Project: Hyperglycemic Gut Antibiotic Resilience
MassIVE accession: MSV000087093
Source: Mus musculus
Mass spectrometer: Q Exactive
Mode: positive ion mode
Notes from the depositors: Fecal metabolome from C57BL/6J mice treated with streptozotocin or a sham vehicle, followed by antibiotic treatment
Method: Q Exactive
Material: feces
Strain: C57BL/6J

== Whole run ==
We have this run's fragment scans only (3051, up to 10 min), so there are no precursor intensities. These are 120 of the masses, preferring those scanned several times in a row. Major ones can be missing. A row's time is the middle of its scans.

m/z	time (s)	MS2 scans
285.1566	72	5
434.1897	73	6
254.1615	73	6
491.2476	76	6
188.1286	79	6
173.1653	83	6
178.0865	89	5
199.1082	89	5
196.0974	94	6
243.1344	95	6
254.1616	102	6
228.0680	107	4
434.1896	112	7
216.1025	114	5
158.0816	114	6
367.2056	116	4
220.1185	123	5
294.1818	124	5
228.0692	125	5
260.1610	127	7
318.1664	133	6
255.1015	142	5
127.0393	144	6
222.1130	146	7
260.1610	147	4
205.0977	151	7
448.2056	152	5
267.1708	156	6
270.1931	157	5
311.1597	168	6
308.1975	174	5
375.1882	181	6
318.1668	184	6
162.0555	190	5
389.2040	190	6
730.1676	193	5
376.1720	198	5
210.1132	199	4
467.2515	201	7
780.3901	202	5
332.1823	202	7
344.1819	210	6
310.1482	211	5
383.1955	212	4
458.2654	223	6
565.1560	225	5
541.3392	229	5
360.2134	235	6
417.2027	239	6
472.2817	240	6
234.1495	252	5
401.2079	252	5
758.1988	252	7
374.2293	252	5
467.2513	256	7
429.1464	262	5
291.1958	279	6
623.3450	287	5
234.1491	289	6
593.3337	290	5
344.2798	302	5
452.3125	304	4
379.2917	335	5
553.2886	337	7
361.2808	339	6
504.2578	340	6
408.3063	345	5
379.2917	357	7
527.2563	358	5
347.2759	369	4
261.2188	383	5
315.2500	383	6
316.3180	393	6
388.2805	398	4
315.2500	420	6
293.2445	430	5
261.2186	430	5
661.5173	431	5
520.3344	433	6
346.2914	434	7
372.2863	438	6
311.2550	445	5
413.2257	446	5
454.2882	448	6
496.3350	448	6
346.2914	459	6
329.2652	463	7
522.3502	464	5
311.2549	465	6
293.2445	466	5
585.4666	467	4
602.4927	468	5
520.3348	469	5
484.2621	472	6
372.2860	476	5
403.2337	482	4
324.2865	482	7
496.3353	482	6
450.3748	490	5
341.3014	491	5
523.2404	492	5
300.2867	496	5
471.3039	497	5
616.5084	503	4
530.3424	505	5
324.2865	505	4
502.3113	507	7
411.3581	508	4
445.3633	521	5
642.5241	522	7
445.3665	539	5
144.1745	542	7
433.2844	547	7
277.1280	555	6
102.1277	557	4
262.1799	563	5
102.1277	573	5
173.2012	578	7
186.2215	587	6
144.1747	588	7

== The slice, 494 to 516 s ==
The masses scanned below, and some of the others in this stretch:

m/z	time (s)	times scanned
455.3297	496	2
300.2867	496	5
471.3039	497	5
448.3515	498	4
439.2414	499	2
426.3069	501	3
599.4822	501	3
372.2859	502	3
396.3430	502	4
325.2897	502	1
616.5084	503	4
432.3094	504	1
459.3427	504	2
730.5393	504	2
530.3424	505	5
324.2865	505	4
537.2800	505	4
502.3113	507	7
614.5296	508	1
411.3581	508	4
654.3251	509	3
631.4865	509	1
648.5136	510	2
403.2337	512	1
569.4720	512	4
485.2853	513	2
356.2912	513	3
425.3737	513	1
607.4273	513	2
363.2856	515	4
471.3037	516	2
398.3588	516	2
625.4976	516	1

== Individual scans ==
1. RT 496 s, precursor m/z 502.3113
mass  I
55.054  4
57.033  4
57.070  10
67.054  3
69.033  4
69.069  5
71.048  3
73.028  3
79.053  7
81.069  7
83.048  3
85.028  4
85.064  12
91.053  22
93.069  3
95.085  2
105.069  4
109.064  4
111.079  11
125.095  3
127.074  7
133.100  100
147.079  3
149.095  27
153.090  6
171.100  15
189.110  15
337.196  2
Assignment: [M+NH4]+ of C29H40O6; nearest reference CCCc1ccc(C2OC(C(O)CO)C3OC(c4ccc(CCC)cc4)OC(CCC)C3O2)cc1, or a close isomer. Belongs to Benzenoids > Benzene and substituted derivatives.
Fragment ions: 189.110 C9H17O4+; 171.100 C9H15O3+; 153.090 C9H13O2+; 149.095 C10H13O+; 147.079 C10H11O+; 133.100 C10H13+; 109.064 C7H9O+; 105.069 C8H9+; 91.053 C7H7+; 85.064 C5H9O+; 79.053 C6H7+

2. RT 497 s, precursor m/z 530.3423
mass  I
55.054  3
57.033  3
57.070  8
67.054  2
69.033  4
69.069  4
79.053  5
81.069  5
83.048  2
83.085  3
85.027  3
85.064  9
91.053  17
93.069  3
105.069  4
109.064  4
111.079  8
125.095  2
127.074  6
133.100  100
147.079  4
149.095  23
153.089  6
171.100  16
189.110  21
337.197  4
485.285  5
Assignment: C31H48NO6+; most likely C31H44O6 as [M+NH4]+. No structure assigned. A better scan would help confirm this.
Fragment ions: 485.285 C29H41O6+ (C2H7N lost); 189.110 C9H17O4+; 171.100 C9H15O3+; 153.089 C9H13O2+; 149.095 C10H13O+; 147.079 C10H11O+; 133.100 C10H13+; 127.074 C7H11O2+; 111.079 C7H11O+; 91.053 C7H7+; 85.064 C5H9O+; 81.069 C6H9+; 79.053 C6H7+; 57.070 C4H9+

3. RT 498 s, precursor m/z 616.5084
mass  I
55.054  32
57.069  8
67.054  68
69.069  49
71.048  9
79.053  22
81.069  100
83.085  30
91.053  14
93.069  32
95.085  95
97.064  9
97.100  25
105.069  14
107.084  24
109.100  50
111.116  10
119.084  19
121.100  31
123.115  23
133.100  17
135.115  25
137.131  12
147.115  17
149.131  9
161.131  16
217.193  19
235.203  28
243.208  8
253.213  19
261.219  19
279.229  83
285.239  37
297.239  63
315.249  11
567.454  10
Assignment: C35H70NO7+; most likely C35H66O7 as [M+NH4]+. No structure assigned. A better scan would help confirm this.
Fragment ions: 315.249 C18H35O4+; 297.239 C18H33O3+; 285.239 C17H33O3+; 279.229 C18H31O2+; 261.219 C18H29O+; 253.213 C16H29O2+; 217.193 C16H25+; 161.131 C12H17+; 149.131 C11H17+; 147.115 C11H15+; 137.131 C10H17+; 135.115 C10H15+; 133.100 C10H13+; 123.115 C9H15+; 121.100 C9H13+; 119.084 C9H11+; 111.116 C8H15+; 109.100 C8H13+; 107.084 C8H11+; 105.069 C8H9+; 97.100 C7H13+; 97.064 C6H9O+; 95.085 C7H11+; 93.069 C7H9+; 91.053 C7H7+; 83.085 C6H11+; 81.069 C6H9+; 79.053 C6H7+; 71.048 C4H7O+; 69.069 C5H9+; 67.054 C5H7+; 57.069 C4H9+; 55.054 C4H7+

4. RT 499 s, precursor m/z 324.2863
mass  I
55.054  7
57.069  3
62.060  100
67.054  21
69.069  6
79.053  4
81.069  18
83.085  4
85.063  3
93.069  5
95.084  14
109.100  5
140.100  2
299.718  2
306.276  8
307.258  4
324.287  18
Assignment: Best ion formula, uncertain: C20H38NO2+. A better scan would help confirm this.
Fragment ions: 324.287 C20H38NO2+ precursor; 306.276 C20H36NO+ (H2O lost); 109.100 C8H13+; 95.084 C7H11+; 93.069 C7H9+; 83.085 C6H11+; 81.069 C6H9+; 79.053 C6H7+; 69.069 C5H9+; 67.054 C5H7+; 62.060 C2H8NO+; 55.054 C4H7+

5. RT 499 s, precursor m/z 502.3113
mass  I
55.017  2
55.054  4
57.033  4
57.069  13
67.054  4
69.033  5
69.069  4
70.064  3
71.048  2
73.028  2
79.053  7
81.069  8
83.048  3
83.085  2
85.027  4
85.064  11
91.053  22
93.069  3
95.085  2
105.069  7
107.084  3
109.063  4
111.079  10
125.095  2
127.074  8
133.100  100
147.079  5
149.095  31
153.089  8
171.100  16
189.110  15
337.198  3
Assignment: [M+NH4]+ of C29H40O6, probably CCCc1ccc(C2OC(C(O)CO)C3OC(c4ccc(CCC)cc4)OC(CCC)C3O2)cc1. A better scan would help confirm this.
Structure candidates for C29H40O6 [M+NH4]+, most likely first: CCCc1ccc(C2OC(C(O)CO)C3OC(c4ccc(CCC)cc4)OC(CCC)C3O2)cc1 0.73; something else 0.27
Fragment ions: 189.110 C9H17O4+; 171.100 C9H15O3+; 153.089 C9H13O2+; 149.095 C10H13O+; 147.079 C10H11O+; 133.100 C10H13+; 127.074 C7H11O2+; 111.079 C7H11O+; 109.063 C7H9O+; 105.069 C8H9+; 91.053 C7H7+ benzyl/tropylium; 85.064 C5H9O+; 81.069 C6H9+; 79.053 C6H7+; 69.069 C5H9+; 69.033 C4H5O+; 67.054 C5H7+; 57.069 C4H9+; 55.054 C4H7+

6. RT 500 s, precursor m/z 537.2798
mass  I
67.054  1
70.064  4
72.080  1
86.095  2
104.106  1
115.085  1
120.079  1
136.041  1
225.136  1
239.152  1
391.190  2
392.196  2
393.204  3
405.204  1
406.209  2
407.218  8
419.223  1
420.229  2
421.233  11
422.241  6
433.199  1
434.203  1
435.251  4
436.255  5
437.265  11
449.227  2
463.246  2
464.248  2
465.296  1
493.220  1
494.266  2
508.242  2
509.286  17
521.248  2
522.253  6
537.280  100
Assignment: Best ion formula, uncertain: C33H37N4O3+. A better scan would help confirm this.
Structure candidates for C33H36N4O3 [M+H]+, most likely first: C=Cc1c(C)c2cc3nc(c(C)c4nc(cc5[nH]c(cc1[nH]2)c(C)c5CC)C(C)=C4)C(CCC(=O)OC=O)C3C 0.13; C=Cc1c2[nH]c(c1C)C=C1NC(=C3CC(=O)OC(=O)c4c3[nH]c(c4C)C=c3[nH]c(c(C)c3CC)=C2)C(CC)C1C 0.07; something else 0.80
Fragment ions: 537.280 C33H37N4O3+ precursor; 509.286 C32H37N4O2+ (CO lost); 493.220 C30H29N4O3+ (C3H8 lost); 465.296 C31H37N4+ (C2O3 lost); 463.246 C30H31N4O+ (C3H6O2 lost); 449.227 C30H29N2O2+ (C3H8N2O lost); 433.199 C28H25N4O+; 422.241 C25H32N3O3+; 419.223 C28H27N4+; 406.209 C24H28N3O3+; 392.196 C23H26N3O3+; 391.190 C26H23N4+; 120.079 C8H10N+; 115.085 C5H11N2O+; 104.106 C5H14NO+; 86.095 C5H12N+; 72.080 C4H10N+; 70.064 C4H8N+; 67.054 C5H7+

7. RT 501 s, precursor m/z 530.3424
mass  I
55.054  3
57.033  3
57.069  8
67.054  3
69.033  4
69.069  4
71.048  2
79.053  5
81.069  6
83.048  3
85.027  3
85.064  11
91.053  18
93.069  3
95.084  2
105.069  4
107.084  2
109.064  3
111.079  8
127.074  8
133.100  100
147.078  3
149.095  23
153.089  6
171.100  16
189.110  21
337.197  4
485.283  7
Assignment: C31H48NO6+; most likely C31H44O6 as [M+NH4]+. No structure assigned. A better scan would help confirm this.
Fragment ions: 337.197 C19H29O5+; 189.110 C9H17O4+; 171.100 C9H15O3+; 153.089 C9H13O2+; 149.095 C10H13O+; 133.100 C10H13+; 127.074 C7H11O2+; 111.079 C7H11O+; 105.069 C8H9+; 91.053 C7H7+; 85.064 C5H9O+; 81.069 C6H9+; 79.053 C6H7+; 69.069 C5H9+; 69.033 C4H5O+; 57.069 C4H9+

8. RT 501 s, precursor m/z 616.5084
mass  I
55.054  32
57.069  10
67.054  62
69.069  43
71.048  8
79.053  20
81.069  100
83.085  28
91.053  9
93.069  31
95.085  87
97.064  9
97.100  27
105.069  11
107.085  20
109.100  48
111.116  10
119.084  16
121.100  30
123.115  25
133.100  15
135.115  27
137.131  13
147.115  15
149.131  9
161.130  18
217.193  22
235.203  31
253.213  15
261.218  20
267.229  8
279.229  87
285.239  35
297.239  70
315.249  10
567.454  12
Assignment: C35H70NO7+; most likely C35H66O7 as [M+NH4]+. No structure assigned. A better scan would help confirm this.
Fragment ions: 297.239 C18H33O3+; 285.239 C17H33O3+; 279.229 C18H31O2+; 267.229 C17H31O2+; 261.218 C18H29O+; 253.213 C16H29O2+; 235.203 C16H27O+; 217.193 C16H25+; 149.131 C11H17+; 147.115 C11H15+; 137.131 C10H17+; 135.115 C10H15+; 133.100 C10H13+; 123.115 C9H15+; 121.100 C9H13+; 119.084 C9H11+; 111.116 C8H15+; 109.100 C8H13+; 107.085 C8H11+; 105.069 C8H9+; 97.100 C7H13+; 97.064 C6H9O+; 95.085 C7H11+; 93.069 C7H9+; 91.053 C7H7+; 83.085 C6H11+; 81.069 C6H9+; 79.053 C6H7+; 71.048 C4H7O+; 69.069 C5H9+; 67.054 C5H7+; 57.069 C4H9+; 55.054 C4H7+

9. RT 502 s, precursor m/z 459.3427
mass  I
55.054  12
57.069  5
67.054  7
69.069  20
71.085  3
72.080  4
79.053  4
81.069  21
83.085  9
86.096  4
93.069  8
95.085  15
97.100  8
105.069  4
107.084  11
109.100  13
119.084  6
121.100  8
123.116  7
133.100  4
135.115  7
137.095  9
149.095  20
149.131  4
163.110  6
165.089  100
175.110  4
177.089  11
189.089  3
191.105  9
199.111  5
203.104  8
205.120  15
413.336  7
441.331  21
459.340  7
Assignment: Best ion formula, uncertain: C29H47O4+. A better scan would help confirm this.
Structure candidates for C29H46O4 [M+H]+, most likely first: Cc1c(C)c2c(c(C=O)c1O)CCC(C)(C(=O)CCC(C)CCCC(C)CCCC(C)C)O2 0.10; CC(=CCCC(C)CCCC(C)CCCC1(C)CCc2c(C)c(O)c(C)c(C)c2O1)C(=O)O (in silico) 0.08; something else 0.82
Fragment ions: 205.120 C13H17O2+; 203.104 C13H15O2+; 199.111 C14H15O+; 191.105 C12H15O2+; 177.089 C11H13O2+; 165.089 C10H13O2+; 163.110 C11H15O+; 149.131 C11H17+; 149.095 C10H13O+; 137.095 C9H13O+; 135.115 C10H15+; 123.116 C9H15+; 121.100 C9H13+; 119.084 C9H11+; 109.100 C8H13+; 107.084 C8H11+; 97.100 C7H13+; 95.085 C7H11+; 93.069 C7H9+; 83.085 C6H11+; 81.069 C6H9+; 79.053 C6H7+; 69.069 C5H9+; 67.054 C5H7+; 57.069 C4H9+; 55.054 C4H7+

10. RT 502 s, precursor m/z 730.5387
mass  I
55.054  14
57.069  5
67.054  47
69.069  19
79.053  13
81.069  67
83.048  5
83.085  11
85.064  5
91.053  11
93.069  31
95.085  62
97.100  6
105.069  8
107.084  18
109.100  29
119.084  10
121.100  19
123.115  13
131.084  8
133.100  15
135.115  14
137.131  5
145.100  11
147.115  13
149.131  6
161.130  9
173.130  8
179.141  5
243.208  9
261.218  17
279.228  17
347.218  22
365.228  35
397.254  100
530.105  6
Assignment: Best ion formula, uncertain: C40H76NO10+. A better scan would help confirm this.
Fragment ions: 347.218 C21H31O4+; 261.218 C18H29O+; 243.208 C18H27+; 179.141 C12H19O+; 173.130 C13H17+; 149.131 C11H17+; 147.115 C11H15+; 145.100 C11H13+; 137.131 C10H17+; 135.115 C10H15+; 133.100 C10H13+; 131.084 C10H11+; 123.115 C9H15+; 121.100 C9H13+; 119.084 C9H11+; 109.100 C8H13+; 107.084 C8H11+; 105.069 C8H9+; 97.100 C7H13+; 95.085 C7H11+; 93.069 C7H9+; 91.053 C7H7+; 85.064 C5H9O+; 83.085 C6H11+; 83.048 C5H7O+; 81.069 C6H9+; 79.053 C6H7+; 69.069 C5H9+; 67.054 C5H7+; 57.069 C4H9+; 55.054 C4H7+

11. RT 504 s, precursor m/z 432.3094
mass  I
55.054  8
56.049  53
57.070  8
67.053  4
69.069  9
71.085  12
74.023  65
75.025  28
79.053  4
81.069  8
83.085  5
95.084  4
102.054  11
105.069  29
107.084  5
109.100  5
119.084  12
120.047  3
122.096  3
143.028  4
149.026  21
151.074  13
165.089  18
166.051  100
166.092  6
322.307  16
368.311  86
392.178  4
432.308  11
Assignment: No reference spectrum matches. Ranked ion formulas (unconfirmed): C26H42NO4+, score 0.52. If C26H42NO4+: peaks explained: 166.051 C8H8NO3+, 165.089 C10H13O2+, 151.074 C9H11O2+, 119.084 C9H11+, 109.100 C8H13+, 107.084 C8H11+, 105.069 C8H9+, 102.054 C4H8NO2+, 95.084 C7H11+, 83.085 C6H11+, 81.069 C6H9+, 74.023 C2H4NO2+, 71.085 C5H11+, 69.069 C5H9+, 57.070 C4H9+, 56.049 C3H6N+, 55.054 C4H7+.

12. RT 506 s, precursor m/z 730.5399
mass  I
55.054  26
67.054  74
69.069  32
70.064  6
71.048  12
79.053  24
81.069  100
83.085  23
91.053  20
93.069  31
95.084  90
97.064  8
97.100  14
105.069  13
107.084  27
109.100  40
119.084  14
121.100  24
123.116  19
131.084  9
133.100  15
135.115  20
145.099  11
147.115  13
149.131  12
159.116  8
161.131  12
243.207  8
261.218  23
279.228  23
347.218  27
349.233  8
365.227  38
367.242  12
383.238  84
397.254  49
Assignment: Best ion formula, uncertain: C40H76NO10+. A better scan would help confirm this.
Fragment ions: 383.238 C28H31O+; 367.242 C28H31+; 365.227 C28H29+; 347.218 C21H31O4+; 279.228 C18H31O2+; 161.131 C12H17+; 159.116 C12H15+; 149.131 C11H17+; 147.115 C11H15+; 145.099 C11H13+; 135.115 C10H15+; 133.100 C10H13+; 131.084 C10H11+; 123.116 C9H15+; 121.100 C9H13+; 119.084 C9H11+; 109.100 C8H13+; 107.084 C8H11+; 105.069 C8H9+; 97.100 C7H13+; 97.064 C6H9O+; 95.084 C7H11+; 93.069 C7H9+; 91.053 C7H7+; 83.085 C6H11+; 81.069 C6H9+; 79.053 C6H7+; 71.048 C4H7O+; 69.069 C5H9+; 67.054 C5H7+; 55.054 C4H7+

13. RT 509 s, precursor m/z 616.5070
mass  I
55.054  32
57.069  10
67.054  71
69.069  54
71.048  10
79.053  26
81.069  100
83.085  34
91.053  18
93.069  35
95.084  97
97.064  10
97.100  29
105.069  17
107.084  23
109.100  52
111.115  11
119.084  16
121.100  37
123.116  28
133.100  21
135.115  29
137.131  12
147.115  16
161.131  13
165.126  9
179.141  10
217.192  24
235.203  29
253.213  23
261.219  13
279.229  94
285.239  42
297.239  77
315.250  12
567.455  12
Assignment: C35H70NO7+; most likely C35H66O7 as [M+NH4]+. No structure assigned. A better scan would help confirm this.
Fragment ions: 315.250 C18H35O4+; 297.239 C18H33O3+; 279.229 C18H31O2+; 261.219 C18H29O+; 235.203 C16H27O+; 179.141 C12H19O+; 165.126 C11H17O+; 161.131 C12H17+; 147.115 C11H15+; 137.131 C10H17+; 135.115 C10H15+; 133.100 C10H13+; 123.116 C9H15+; 121.100 C9H13+; 119.084 C9H11+; 111.115 C8H15+; 109.100 C8H13+; 107.084 C8H11+; 105.069 C8H9+; 97.100 C7H13+; 97.064 C6H9O+; 95.084 C7H11+; 93.069 C7H9+; 91.053 C7H7+; 83.085 C6H11+; 81.069 C6H9+; 79.053 C6H7+; 71.048 C4H7O+; 69.069 C5H9+; 67.054 C5H7+; 57.069 C4H9+; 55.054 C4H7+

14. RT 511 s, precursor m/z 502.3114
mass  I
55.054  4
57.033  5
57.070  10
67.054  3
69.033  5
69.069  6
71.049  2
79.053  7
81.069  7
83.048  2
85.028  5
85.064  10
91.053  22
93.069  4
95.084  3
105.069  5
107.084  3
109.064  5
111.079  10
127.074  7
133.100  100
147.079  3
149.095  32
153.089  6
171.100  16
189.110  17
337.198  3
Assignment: Level 3: C29H40O6 | [M+NH4]+ | CCCc1ccc(C2OC(C(O)CO)C3OC(c4ccc(CCC)cc4)OC(CCC)C3O2)cc1 or isomer. (Benzenoids / Benzene and substituted derivatives).
Fragment ions: 189.110 C9H17O4+; 171.100 C9H15O3+; 153.089 C9H13O2+; 149.095 C10H13O+; 147.079 C10H11O+; 133.100 C10H13+; 109.064 C7H9O+; 105.069 C8H9+; 91.053 C7H7+; 85.064 C5H9O+; 79.053 C6H7+

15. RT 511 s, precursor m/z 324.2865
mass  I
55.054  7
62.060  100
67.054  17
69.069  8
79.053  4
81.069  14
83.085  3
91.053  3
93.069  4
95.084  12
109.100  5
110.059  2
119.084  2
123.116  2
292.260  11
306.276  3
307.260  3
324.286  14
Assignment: Likely the lipid NAE 18:2 (C20H37NO2, [M+H]+). A better scan would help confirm this.
Fragment ions: 324.286 C20H38NO2+ precursor; 292.260 C19H34NO+ (CH4O lost); 109.100 C8H13+; 95.084 C7H11+; 93.069 C7H9+; 81.069 C6H9+; 69.069 C5H9+; 67.054 C5H7+; 62.060 C2H8NO+; 55.054 C4H7+

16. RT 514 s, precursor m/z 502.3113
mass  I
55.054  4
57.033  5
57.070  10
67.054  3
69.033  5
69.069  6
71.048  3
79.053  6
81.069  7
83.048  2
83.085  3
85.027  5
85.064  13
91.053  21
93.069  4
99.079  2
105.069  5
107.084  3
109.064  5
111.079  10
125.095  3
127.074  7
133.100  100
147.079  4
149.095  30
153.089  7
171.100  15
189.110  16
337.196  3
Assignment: [M+NH4]+ of C29H40O6, probably CCCc1ccc(C2OC(C(O)CO)C3OC(c4ccc(CCC)cc4)OC(CCC)C3O2)cc1. A better scan would help confirm this.
Structure candidates for C29H40O6 [M+NH4]+, most likely first: CCCc1ccc(C2OC(C(O)CO)C3OC(c4ccc(CCC)cc4)OC(CCC)C3O2)cc1 0.72; something else 0.28
Fragment ions: 189.110 C9H17O4+; 171.100 C9H15O3+; 153.089 C9H13O2+; 149.095 C10H13O+; 133.100 C10H13+; 127.074 C7H11O2+; 111.079 C7H11O+; 109.064 C7H9O+; 105.069 C8H9+; 91.053 C7H7+ benzyl/tropylium; 85.064 C5H9O+; 85.027 C4H5O2+; 81.069 C6H9+; 79.053 C6H7+; 69.069 C5H9+; 69.033 C4H5O+; 57.070 C4H9+; 57.033 C3H5O+; 55.054 C4H7+

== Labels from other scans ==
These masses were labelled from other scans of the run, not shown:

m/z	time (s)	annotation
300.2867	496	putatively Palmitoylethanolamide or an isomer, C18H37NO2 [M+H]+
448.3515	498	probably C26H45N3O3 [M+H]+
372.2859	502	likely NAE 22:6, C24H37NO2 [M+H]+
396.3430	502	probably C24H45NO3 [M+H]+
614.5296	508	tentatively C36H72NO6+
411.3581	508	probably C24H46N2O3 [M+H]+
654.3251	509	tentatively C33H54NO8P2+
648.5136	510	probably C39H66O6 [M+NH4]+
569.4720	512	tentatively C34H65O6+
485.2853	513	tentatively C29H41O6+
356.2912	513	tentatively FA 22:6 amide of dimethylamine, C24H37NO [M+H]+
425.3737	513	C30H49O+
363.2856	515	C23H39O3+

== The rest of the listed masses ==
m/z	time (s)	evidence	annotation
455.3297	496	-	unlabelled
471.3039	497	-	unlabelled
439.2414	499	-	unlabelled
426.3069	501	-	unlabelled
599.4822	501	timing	probably [M+H]+ of the molecule that gives 616.5084 (C35H66O7)
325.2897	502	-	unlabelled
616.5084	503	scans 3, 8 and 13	probably C35H66O7 [M+NH4]+
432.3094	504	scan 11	unlabelled
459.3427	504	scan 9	tentatively C29H47O4+
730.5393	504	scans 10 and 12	tentatively C40H76NO10+
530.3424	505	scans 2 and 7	probably C31H44O6 [M+NH4]+
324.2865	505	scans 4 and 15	likely NAE 18:2, C20H37NO2 [M+H]+
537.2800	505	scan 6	tentatively C33H37N4O3+
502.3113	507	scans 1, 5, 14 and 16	likely CCCc1ccc(C2OC(C(O)CO)C3OC(c4ccc(CCC)cc4)OC(CCC)C3O2)cc1, C29H40O6 [M+NH4]+
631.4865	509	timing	probably [M+H]+ of the molecule that gives 648.5136 (C39H66O6)
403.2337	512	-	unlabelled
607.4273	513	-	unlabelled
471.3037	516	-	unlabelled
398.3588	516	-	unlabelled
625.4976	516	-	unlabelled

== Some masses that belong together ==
- At 503 s, 2 masses probably come from one molecule, C35H66O7: 616.5084 [M+NH4]+ and 599.4822 [M+H]+.
- At 510 s, 2 masses probably come from one molecule, C39H66O6: 648.5136 [M+NH4]+ and 631.4865 [M+H]+.